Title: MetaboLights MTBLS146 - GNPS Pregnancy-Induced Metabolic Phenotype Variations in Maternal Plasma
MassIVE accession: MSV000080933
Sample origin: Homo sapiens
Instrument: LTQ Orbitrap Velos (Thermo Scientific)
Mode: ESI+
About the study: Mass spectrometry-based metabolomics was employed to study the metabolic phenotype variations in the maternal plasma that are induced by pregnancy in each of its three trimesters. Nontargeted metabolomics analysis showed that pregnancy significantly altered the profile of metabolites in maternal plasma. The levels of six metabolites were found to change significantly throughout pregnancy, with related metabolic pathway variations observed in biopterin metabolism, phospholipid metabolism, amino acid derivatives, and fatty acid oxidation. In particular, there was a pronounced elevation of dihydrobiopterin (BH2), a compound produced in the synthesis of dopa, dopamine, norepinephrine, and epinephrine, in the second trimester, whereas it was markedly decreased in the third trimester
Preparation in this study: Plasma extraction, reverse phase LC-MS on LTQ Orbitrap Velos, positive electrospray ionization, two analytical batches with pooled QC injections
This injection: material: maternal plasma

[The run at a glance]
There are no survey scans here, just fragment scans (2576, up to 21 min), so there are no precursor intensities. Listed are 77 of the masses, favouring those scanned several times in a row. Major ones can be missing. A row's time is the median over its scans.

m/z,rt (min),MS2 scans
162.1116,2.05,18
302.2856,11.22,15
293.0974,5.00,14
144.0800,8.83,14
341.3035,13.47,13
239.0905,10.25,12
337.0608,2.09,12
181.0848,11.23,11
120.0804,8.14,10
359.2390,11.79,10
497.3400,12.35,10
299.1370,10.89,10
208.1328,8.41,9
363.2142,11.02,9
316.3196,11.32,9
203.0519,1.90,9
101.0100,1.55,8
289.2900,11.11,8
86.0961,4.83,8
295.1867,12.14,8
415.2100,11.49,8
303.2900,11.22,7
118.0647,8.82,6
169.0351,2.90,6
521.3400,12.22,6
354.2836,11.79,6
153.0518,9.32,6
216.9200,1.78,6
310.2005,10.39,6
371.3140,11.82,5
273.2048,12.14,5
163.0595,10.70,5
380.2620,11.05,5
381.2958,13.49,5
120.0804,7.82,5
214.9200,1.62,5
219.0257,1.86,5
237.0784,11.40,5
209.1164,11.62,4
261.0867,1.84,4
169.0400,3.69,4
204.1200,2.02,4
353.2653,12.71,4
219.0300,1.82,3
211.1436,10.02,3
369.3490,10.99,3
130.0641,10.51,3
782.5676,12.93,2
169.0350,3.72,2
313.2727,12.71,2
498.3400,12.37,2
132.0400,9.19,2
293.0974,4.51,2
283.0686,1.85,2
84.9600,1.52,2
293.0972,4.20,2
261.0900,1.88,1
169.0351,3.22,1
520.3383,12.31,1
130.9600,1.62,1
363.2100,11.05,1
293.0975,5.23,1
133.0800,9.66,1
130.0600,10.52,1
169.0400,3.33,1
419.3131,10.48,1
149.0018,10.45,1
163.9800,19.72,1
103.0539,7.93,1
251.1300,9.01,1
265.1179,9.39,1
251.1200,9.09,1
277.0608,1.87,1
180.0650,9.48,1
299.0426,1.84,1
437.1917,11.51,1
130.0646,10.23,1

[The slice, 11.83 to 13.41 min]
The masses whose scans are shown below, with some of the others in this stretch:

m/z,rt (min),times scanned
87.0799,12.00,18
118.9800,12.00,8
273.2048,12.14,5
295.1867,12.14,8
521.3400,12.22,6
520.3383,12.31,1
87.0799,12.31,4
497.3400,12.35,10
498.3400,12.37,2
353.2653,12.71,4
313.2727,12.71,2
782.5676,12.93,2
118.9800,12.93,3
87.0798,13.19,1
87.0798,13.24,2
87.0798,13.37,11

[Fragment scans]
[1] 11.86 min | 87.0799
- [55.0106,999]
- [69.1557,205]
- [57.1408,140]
Ion formula probably C5H11O+. A better scan would help confirm this. Some main peaks are unassigned, so the spectrum may be mixed.

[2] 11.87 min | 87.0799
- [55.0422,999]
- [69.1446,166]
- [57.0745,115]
Composition C5H11O+; not identified further. A better scan would help confirm this. Some main peaks are unassigned, so the spectrum may be mixed.

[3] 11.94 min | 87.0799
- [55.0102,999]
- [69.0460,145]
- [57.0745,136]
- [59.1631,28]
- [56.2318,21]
Composition C5H11O+; not identified further. A better scan would help confirm this. Some main peaks are unassigned, so the spectrum may be mixed.

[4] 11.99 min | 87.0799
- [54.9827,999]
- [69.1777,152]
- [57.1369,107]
Ion formula probably C5H11O+. A better scan would help confirm this. Some main peaks are unassigned, so the spectrum may be mixed.

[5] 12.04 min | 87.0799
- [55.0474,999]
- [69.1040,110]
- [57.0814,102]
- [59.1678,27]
Ion formula probably C5H11O+. A better scan would help confirm this. Some main peaks are unassigned, so the spectrum may be mixed.

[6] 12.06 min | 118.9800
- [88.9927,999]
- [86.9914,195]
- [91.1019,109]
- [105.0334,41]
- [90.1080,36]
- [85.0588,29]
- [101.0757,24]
Reads as inorganic or metal-containing ion. A better scan would help confirm this.

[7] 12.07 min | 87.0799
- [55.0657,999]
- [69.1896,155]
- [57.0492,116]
Ion formula probably C5H11O+. A better scan would help confirm this. Some main peaks are unassigned, so the spectrum may be mixed.

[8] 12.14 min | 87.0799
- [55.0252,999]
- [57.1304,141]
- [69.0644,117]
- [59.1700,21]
Ion formula probably C5H11O+. A better scan would help confirm this. Some main peaks are unassigned, so the spectrum may be mixed.

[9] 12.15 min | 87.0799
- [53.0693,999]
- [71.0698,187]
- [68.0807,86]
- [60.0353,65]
Ion formula probably C5H11O+. A better scan would help confirm this. Some main peaks are unassigned, so the spectrum may be mixed.

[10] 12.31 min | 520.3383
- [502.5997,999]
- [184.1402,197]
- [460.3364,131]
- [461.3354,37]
Ion formula probably C26H51NO7P+. A better scan would help confirm this. Some main peaks are unassigned, so the spectrum may be mixed.

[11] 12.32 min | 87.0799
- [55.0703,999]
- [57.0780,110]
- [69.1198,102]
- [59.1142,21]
Ion formula probably C5H11O+. A better scan would help confirm this. Some main peaks are unassigned, so the spectrum may be mixed.

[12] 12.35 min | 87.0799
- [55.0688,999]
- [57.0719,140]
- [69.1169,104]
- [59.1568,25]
Composition C5H11O+; not identified further. A better scan would help confirm this. Some main peaks are unassigned, so the spectrum may be mixed.

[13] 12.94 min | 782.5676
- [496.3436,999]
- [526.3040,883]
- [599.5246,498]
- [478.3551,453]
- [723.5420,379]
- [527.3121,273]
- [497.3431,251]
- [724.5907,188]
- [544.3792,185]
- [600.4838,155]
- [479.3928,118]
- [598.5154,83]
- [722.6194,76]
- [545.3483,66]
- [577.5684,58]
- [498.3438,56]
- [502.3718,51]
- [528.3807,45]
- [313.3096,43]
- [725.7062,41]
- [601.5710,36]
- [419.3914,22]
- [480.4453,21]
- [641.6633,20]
Likely the lipid PC 36:4 (C44H80NO8P, [M+H]+).
Peak assignments: m/z 313.3096 C20H41O2+ | m/z 478.3551 C28H48NO5+ | m/z 496.3436 C24H51NO7P+ | m/z 527.3121 C28H48O7P+ | m/z 528.3807 C29H55NO5P+ | m/z 577.5684 C42H73+

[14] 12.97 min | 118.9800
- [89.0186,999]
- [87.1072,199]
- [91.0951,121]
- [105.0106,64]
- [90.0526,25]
Reads as inorganic or metal-containing ion. A better scan would help confirm this.

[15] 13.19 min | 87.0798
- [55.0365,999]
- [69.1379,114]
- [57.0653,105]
Composition C5H11O+; not identified further. A better scan would help confirm this. Some main peaks are unassigned, so the spectrum may be mixed.

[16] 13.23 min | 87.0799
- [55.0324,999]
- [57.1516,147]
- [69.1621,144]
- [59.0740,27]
Composition C5H11O+; not identified further. A better scan would help confirm this. Some main peaks are unassigned, so the spectrum may be mixed.

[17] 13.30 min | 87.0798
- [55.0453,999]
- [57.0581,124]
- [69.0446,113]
Composition C5H11O+; not identified further. A better scan would help confirm this. Some main peaks are unassigned, so the spectrum may be mixed.

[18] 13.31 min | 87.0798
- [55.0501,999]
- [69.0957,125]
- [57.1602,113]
Ion formula probably C5H11O+. A better scan would help confirm this. Some main peaks are unassigned, so the spectrum may be mixed.

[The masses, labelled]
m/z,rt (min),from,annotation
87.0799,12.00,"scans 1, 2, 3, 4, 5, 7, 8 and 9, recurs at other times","tentatively C5H11O+ (the spectrum may be mixed) (perhaps background, or a peak's tail)"
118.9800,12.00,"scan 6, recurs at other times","probably an inorganic or metal-containing ion (perhaps background, or a peak's tail)"
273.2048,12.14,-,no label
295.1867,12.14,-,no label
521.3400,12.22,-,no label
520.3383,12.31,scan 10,tentatively C26H51NO7P+ (the spectrum may be mixed)
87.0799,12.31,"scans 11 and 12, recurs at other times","tentatively C5H11O+ (the spectrum may be mixed) (perhaps background, or a peak's tail)"
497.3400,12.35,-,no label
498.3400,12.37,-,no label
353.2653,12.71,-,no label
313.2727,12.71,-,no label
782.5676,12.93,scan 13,"likely PC 36:4, C44H80NO8P [M+H]+"
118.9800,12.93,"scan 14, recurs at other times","probably an inorganic or metal-containing ion (perhaps background, or a peak's tail)"
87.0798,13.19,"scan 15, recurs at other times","probably C5H11O+ (the spectrum may be mixed) (perhaps background, or a peak's tail)"
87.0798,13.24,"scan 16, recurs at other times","probably C5H11O+ (the spectrum may be mixed) (perhaps background, or a peak's tail)"
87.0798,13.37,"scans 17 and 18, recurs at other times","probably C5H11O+ (the spectrum may be mixed) (perhaps background, or a peak's tail)"